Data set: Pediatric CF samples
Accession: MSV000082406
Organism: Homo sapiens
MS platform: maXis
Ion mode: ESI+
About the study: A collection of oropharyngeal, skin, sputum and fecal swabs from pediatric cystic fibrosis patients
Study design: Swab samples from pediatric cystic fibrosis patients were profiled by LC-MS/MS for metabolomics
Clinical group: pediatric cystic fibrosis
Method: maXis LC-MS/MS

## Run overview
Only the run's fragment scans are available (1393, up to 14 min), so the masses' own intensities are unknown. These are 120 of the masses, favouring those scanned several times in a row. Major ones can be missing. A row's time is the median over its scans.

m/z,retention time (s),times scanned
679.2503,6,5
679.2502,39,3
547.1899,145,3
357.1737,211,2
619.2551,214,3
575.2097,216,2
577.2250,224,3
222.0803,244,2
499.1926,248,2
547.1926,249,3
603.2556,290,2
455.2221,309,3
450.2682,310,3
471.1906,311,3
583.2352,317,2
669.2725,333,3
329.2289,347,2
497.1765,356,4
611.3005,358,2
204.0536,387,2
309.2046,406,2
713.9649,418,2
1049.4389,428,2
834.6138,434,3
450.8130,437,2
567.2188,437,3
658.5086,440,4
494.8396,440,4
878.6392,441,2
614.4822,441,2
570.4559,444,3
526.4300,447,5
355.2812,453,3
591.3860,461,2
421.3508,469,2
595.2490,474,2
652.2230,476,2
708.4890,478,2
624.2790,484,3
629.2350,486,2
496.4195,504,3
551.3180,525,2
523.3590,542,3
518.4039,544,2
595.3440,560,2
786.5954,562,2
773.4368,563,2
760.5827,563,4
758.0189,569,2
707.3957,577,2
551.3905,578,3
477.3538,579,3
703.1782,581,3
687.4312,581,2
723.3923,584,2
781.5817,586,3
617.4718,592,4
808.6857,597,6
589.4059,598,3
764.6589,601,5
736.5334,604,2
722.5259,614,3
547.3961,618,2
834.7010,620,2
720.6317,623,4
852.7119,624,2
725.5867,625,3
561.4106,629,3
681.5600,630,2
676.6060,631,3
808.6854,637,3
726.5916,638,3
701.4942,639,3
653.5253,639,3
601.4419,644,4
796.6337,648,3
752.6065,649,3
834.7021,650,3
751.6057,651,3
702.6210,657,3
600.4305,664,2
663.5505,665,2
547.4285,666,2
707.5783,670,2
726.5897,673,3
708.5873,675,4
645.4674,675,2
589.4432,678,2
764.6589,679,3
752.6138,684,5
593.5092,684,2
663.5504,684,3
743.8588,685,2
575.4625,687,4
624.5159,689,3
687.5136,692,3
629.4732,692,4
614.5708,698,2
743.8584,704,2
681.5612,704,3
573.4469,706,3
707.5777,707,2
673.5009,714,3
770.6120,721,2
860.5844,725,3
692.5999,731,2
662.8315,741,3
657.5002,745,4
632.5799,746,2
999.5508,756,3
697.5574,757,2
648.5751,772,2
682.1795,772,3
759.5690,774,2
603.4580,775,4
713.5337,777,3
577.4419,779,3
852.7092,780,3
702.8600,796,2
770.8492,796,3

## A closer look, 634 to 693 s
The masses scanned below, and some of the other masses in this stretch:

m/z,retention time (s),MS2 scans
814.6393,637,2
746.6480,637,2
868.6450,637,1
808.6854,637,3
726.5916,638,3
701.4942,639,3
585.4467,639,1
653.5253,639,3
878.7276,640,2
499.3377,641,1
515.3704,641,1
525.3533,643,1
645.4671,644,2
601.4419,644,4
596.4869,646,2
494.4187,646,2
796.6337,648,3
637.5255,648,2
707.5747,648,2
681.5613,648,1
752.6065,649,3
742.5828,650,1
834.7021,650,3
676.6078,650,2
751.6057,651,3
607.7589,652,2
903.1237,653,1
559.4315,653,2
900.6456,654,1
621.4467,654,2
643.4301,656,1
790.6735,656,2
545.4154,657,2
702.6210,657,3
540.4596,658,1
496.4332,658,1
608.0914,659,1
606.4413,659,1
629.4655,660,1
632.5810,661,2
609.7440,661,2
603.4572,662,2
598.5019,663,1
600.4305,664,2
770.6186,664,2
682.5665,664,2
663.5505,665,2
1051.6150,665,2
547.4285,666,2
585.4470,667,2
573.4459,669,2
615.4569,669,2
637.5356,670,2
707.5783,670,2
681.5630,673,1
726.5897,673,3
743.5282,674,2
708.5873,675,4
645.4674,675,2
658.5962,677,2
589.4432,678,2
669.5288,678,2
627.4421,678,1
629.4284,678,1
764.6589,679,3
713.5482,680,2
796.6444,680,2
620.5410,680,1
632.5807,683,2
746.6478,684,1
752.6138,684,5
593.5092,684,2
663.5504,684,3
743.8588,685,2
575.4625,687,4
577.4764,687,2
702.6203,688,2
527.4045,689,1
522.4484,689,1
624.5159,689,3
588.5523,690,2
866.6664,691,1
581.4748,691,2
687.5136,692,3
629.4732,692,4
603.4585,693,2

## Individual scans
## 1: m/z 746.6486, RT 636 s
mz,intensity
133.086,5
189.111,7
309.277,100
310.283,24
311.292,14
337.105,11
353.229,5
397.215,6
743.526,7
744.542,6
Tentative composition C43H88NO8+. Another ion of the same compound would help confirm this. (p = 0.68).
Assigned peaks:
m/z 189.111 C9H17O4+
m/z 309.277 C20H37O2+
m/z 311.292 C20H39O2+
m/z 353.229 C20H33O5+

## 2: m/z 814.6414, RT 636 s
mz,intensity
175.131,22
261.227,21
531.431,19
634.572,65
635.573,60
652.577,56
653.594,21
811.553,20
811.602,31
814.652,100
Tentative composition C46H88NO10+. A better scan would help confirm this.

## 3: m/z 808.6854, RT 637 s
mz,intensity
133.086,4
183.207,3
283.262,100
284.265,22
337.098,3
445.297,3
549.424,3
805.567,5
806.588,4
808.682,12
[M+NH4]+ of C45H90O10; a weak lead is CCCCCCCCCCCCCCCC(=O)OCCOCCOCCOCCOCCOCCOCCOCCOCCCCCCCCCCCCC or something close to it. A better scan would help confirm this. (p = 0.70).
Assigned peaks:
m/z 283.262 C18H35O2+
m/z 808.682 C45H94NO10+ (precursor)

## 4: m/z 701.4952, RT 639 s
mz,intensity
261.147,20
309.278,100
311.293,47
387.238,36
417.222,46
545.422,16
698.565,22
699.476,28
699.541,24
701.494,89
Tentative composition C42H69O8+. A better scan would help confirm this.

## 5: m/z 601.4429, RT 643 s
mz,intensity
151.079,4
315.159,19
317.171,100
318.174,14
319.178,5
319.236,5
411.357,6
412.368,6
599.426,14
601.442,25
Tentative composition C37H61O6+. A better scan would help confirm this. Some main peaks are unassigned, so the spectrum may be mixed.

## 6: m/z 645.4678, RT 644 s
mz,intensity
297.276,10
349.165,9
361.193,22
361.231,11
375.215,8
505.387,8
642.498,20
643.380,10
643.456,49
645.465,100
Not annotated.

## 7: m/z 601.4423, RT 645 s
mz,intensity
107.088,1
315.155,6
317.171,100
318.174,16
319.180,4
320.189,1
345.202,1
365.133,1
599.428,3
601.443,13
Tentative composition C37H61O6+. A better scan would help confirm this. Some main peaks are unassigned, so the spectrum may be mixed.

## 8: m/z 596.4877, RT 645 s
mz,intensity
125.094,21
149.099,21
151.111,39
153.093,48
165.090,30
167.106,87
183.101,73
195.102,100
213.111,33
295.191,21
Likely formula C35H62O6 ([M+NH4]+, ion C35H66NO6+). (p = 0.80).
Assigned peaks:
m/z 151.111 C10H15O+
m/z 165.090 C10H13O2+
m/z 167.106 C10H15O2+
m/z 183.101 C10H15O3+
m/z 195.102 C11H15O3+
m/z 213.111 C11H17O4+
m/z 295.191 C17H27O4+

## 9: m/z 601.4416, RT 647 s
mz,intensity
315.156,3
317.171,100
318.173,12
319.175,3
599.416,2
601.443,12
Elutes with scan 8, and together they fit one molecule, C35H62O6, as [M+NH4]+ there and [M+Na]+ here. Going by this scan only: Tentative composition C37H61O6+. A better scan would help confirm this. Some main peaks are unassigned, so the spectrum may be mixed.

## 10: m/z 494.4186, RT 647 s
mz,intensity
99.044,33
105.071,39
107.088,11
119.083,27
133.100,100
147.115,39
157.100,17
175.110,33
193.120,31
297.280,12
Tentative composition C30H56NO4+. A better scan would help confirm this.

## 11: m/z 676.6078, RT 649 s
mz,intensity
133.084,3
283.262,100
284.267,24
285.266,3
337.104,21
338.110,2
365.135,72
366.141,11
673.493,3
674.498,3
Likely CCCCCCCCCCCCCCCC(=O)OCCOCCOCCOCCOCCOCCCCCCCCCCCCC or a close isomer (C39H78O7, [M+NH4]+).

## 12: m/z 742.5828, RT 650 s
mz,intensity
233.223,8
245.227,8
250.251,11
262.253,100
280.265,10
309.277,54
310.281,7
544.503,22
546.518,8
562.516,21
Likely formula C42H79NO9 ([M+H]+, ion C42H80NO9+). (p = 0.95). Likely class: Sphingolipids.
Assigned peaks:
m/z 245.227 C18H29+
m/z 262.253 C18H32N+
m/z 309.277 C20H37O2+
m/z 562.516 C36H68NO3+

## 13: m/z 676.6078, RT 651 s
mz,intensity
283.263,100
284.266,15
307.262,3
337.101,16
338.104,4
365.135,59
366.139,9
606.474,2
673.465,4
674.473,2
Likely CCCCCCCCCCCCCCCC(=O)OCCOCCOCCOCCOCCOCCCCCCCCCCCCC or a close isomer (C39H78O7, [M+NH4]+). (p = 0.72).
Assigned peaks:
m/z 283.263 C18H35O2+

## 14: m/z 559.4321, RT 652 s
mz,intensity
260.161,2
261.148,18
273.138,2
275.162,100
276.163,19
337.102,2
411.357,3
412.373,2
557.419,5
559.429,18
Tentative composition C33H60NaO5+. (p = 0.77).
Assigned peaks:
m/z 261.148 C16H21O3+
m/z 559.429 C33H60NaO5+ (precursor)

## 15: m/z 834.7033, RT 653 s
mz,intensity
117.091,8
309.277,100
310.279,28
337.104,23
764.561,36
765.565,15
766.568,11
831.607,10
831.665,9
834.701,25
Fragments with one fitting formula: 117.091 C6H13O2+.

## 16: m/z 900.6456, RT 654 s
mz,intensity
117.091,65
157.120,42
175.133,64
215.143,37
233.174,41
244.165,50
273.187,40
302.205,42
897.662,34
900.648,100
Fragments with one fitting formula: 117.091 C6H13O2+.

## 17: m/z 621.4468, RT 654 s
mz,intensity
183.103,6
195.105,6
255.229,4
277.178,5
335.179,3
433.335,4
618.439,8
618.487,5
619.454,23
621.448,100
Tentative composition C38H62NaO5+. Another ion of the same compound would help confirm this.

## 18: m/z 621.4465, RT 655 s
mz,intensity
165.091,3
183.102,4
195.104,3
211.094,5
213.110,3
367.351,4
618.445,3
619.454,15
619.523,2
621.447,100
Tentative composition C38H62NaO5+. Another ion of the same compound would help confirm this.

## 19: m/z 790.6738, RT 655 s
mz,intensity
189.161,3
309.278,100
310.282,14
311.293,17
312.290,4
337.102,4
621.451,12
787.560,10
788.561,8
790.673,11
Tentative composition C45H92NO9+. (p = 0.73).
Assigned peaks:
m/z 309.278 C20H37O2+
m/z 311.293 C20H39O2+
m/z 790.673 C45H92NO9+ (precursor)
Ranked candidates for C45H88O9 [M+NH4]+:
CCCCCCCCC=CCCCCCCCC(=O)OCCOCCOCCOCCOCCOCCOCCOCCCCCCCCCCCCC (in silico) (0.13)
something else (0.87)

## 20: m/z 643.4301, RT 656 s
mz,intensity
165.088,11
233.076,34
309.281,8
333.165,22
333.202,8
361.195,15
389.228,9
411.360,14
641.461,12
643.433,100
Unassigned.

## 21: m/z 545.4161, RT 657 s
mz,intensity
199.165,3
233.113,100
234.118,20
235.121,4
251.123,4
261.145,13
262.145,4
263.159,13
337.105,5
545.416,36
Likely formula C32H58O5 ([M+Na]+, ion C32H58NaO5+). A better scan would help confirm this. (p = 0.78).
Assigned peaks:
m/z 233.113 C12H18NaO3+
m/z 261.145 C14H22NaO3+
m/z 545.416 C32H58NaO5+ (precursor)

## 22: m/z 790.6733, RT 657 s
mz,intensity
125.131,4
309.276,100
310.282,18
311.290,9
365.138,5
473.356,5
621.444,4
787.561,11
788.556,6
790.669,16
Tentative composition C45H92NO9+. A better scan would help confirm this.

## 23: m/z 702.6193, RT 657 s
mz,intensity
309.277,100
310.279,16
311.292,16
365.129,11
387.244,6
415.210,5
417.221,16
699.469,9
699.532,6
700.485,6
Tentative composition C41H84NO7+. (p = 0.55).
Assigned peaks:
m/z 309.277 C20H37O2+

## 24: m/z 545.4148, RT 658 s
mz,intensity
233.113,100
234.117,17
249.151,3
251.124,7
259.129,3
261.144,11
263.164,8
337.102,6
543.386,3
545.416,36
Tentative composition C32H58NaO5+. A better scan would help confirm this. (p = 0.71).
Assigned peaks:
m/z 233.113 C12H18NaO3+
m/z 251.124 C12H20NaO4+
m/z 263.164 C16H23O3+
m/z 545.416 C32H58NaO5+ (precursor)

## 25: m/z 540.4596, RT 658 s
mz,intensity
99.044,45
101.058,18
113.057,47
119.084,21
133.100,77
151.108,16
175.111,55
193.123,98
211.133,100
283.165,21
Elutes with scan 21, and the two masses fit one molecule, C32H58O5, as [M+Na]+ there and [M+NH4]+ here. Without that clue: Fragments with one fitting formula: 119.084 C9H11+, 99.044 C5H7O2+.

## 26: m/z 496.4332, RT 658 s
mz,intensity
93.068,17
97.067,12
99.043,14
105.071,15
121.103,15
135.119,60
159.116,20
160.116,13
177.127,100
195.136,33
Fragments with one fitting formula: 159.116 C12H15+.

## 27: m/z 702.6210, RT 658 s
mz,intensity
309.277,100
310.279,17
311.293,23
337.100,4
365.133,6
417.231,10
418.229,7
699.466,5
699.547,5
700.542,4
Tentative composition C41H84NO7+. (p = 0.55).
Assigned peaks:
m/z 309.277 C20H37O2+
m/z 311.293 C20H39O2+

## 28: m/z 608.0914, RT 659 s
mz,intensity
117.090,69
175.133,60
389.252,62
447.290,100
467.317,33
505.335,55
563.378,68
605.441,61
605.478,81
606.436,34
Unassigned.

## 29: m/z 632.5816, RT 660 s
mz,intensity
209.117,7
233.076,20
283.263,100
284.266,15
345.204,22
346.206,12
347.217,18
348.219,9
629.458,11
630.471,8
[M+NH4]+ of C37H74O6; a weak lead is CCCCCCCCCCCCCCCC(=O)OCCOCCOCCOCCOCCCCCCCCCCCCC or something close to it. (p = 0.51). Likely class: Fatty Acyls. A better scan would help confirm this.
Assigned peaks:
m/z 209.117 C12H17O3+
m/z 283.263 C18H35O2+
Ranked candidates for C37H74O6 [M+NH4]+:
CCCCCCCCCCCCCCCC(=O)OCCOCCOCCOCCOCCCCCCCCCCCCC (0.36)
something else (0.64)

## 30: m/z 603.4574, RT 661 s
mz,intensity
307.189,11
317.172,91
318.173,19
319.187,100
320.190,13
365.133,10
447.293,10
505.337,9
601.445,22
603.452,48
Tentative composition C35H64NaO6+. (p = 0.60).
Assigned peaks:
m/z 307.189 C18H27O4+
m/z 317.172 C17H26NaO4+
m/z 319.187 C17H28NaO4+
m/z 603.452 C35H64NaO6+ (precursor)
Ranked candidates for C35H64O6 [M+Na]+:
Giganin, CCCCCCCCCCCCCCC(O)C(O)CCC=CCCC(O)CCCCCC(O)CC1=CC(C)OC1=O (0.10)
Murisolin, CCCCCCCCCCCCC(O)C1CCC(C(O)CCCCCCCCCCC(O)CC2=CC(C)OC2=O)O1 (0.05)
CCCCCCCCCCCCCCC(O)C1CC(O)C(CCCCCCCCCC(O)CC2=CC(C)OC2=O)O1 (0.04)
Corossoline, CCCCCCCCCCCCC(O)C1CCC(C(O)CCCCC(O)CCCCCCCC2=CC(C)OC2=O)O1 (0.04)
Longifolicin, CCCCCCCCCCCCCCC(O)C1CCC(C(O)CCC(O)CCCCCCCC2=CC(C)OC2=O)O1 (0.03)
something else (0.74)

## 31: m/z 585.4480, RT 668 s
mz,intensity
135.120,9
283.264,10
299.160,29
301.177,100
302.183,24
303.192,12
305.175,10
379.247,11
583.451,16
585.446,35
Tentative composition C37H61O5+. A better scan would help confirm this.

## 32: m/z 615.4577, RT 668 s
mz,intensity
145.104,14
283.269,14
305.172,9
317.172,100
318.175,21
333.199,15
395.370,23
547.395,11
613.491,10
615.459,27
Tentative composition C36H64NaO6+. A better scan would help confirm this. (p = 0.80).
Assigned peaks:
m/z 317.172 C17H26NaO4+
m/z 547.395 C31H56NaO6+
m/z 615.459 C36H64NaO6+ (precursor)

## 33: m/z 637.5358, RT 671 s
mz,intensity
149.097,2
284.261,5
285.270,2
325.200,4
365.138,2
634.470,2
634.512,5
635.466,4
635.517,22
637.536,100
Tentative composition C39H73O6+. A better scan would help confirm this.

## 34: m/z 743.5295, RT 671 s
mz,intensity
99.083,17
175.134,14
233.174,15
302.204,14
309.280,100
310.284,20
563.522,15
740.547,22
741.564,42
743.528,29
Unknown.

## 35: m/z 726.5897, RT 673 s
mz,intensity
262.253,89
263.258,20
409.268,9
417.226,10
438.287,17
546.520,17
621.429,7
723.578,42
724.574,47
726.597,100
The ion is C42H80NO8+. A better scan would help confirm this.

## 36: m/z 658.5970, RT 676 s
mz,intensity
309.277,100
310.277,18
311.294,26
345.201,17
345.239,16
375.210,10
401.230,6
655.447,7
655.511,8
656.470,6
Formula candidates: C39H80NO6+ 0.19.

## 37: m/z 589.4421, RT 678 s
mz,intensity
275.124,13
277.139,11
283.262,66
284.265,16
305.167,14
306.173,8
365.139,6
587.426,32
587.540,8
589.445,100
Tentative composition C36H61O6+. A better scan would help confirm this.

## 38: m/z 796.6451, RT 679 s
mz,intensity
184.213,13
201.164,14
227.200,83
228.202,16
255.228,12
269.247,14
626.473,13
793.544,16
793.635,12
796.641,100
Not annotated.

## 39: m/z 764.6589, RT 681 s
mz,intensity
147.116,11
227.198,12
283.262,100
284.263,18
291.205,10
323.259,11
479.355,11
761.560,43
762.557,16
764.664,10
Fragments with one fitting formula: 147.116 C11H15+.

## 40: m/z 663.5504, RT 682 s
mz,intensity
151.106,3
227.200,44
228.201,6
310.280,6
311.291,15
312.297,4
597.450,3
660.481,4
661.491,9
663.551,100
Tentative composition C41H75O6+. A better scan would help confirm this. (p = 0.64).
Assigned peaks:
m/z 227.200 C14H27O2+
m/z 663.551 C41H75O6+ (precursor)

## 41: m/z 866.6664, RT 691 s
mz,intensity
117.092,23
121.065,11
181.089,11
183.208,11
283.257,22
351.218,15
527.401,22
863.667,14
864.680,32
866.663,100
Tentative composition C48H93NNaO10+. Another ion of the same compound would help confirm this.

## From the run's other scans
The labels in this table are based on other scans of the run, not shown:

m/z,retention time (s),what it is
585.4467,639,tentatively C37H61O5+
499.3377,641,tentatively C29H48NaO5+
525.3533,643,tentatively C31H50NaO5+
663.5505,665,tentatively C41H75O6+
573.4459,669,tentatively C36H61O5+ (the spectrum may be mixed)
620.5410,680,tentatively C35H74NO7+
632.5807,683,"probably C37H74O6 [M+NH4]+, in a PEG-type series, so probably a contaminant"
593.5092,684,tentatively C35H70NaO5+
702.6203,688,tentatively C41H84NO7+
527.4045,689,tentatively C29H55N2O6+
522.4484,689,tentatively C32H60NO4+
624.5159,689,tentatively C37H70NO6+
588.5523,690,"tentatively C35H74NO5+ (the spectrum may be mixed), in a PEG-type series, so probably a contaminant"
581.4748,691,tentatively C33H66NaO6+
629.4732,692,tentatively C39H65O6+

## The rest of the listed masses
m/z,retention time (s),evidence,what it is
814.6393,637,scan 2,tentatively C46H88NO10+
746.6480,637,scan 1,tentatively C43H88NO8+
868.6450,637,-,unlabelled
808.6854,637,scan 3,"tentatively CCCCCCCCCCCCCCCC(=O)OCCOCCOCCOCCOCCOCCOCCOCCOCCCCCCCCCCCCC or an isomer, C45H90O10 [M+NH4]+, usually a lab contaminant"
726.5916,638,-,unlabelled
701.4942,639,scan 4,tentatively C42H69O8+
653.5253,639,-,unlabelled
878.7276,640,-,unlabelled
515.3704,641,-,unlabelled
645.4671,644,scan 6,unlabelled
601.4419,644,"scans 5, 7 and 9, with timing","tentatively C37H61O6+ (the spectrum may be mixed), though it may just be [M+Na]+ of the molecule that gives 596.4869 (C35H62O6)"
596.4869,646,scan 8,probably C35H62O6 [M+NH4]+
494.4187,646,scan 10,tentatively C30H56NO4+
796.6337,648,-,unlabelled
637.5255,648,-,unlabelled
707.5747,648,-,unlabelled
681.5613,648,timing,"probably [M+Na]+ of the molecule that gives 676.6078 (C39H78O7), usually a lab contaminant"
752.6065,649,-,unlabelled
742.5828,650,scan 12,probably C42H79NO9 [M+H]+
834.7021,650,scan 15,unlabelled
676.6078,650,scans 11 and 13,"likely CCCCCCCCCCCCCCCC(=O)OCCOCCOCCOCCOCCOCCCCCCCCCCCCC or an isomer, C39H78O7 [M+NH4]+, usually a lab contaminant"
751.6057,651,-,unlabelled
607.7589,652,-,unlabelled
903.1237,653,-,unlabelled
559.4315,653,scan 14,tentatively C33H60NaO5+
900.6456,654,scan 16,unlabelled
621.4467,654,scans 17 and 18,tentatively C38H62NaO5+
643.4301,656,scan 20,unlabelled
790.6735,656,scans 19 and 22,tentatively C45H92NO9+
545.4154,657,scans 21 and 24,probably C32H58O5 [M+Na]+
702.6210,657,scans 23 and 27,tentatively C41H84NO7+
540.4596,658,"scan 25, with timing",probably [M+NH4]+ of the molecule that gives 545.4154 (C32H58O5)
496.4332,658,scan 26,unlabelled
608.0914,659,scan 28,unlabelled
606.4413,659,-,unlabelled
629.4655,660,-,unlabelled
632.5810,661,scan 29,"tentatively CCCCCCCCCCCCCCCC(=O)OCCOCCOCCOCCOCCCCCCCCCCCCC or an isomer, C37H74O6 [M+NH4]+, usually a lab contaminant"
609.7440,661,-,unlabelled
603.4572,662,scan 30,tentatively C35H64NaO6+
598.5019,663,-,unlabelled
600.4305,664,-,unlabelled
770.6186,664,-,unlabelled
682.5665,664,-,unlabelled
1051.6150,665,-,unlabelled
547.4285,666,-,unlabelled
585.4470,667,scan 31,tentatively C37H61O5+
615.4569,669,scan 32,tentatively C36H64NaO6+
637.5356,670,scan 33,tentatively C39H73O6+
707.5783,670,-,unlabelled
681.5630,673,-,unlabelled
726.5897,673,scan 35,probably C42H80NO8+
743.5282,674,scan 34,unlabelled
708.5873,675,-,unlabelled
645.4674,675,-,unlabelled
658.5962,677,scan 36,unlabelled
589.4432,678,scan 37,tentatively C36H61O6+
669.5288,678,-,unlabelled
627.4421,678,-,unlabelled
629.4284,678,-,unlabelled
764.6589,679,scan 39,unlabelled
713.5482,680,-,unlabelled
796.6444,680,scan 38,unlabelled
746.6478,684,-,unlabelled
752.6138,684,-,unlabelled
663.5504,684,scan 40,tentatively C41H75O6+
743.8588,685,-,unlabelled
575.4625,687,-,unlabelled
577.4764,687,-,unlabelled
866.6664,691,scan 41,tentatively C48H93NNaO10+
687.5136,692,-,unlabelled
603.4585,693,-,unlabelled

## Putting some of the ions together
- At 650 s, 2 masses probably come from one molecule, likely CCCCCCCCCCCCCCCC(=O)OCCOCCOCCOCCOCCOCCCCCCCCCCCCC or an isomer (C39H78O7), usually a lab contaminant: 676.6078 [M+NH4]+ and 681.5613 [M+Na]+.
- At 657 s, 2 masses probably come from one molecule, C32H58O5: 545.4154 [M+Na]+ and 540.4596 [M+NH4]+.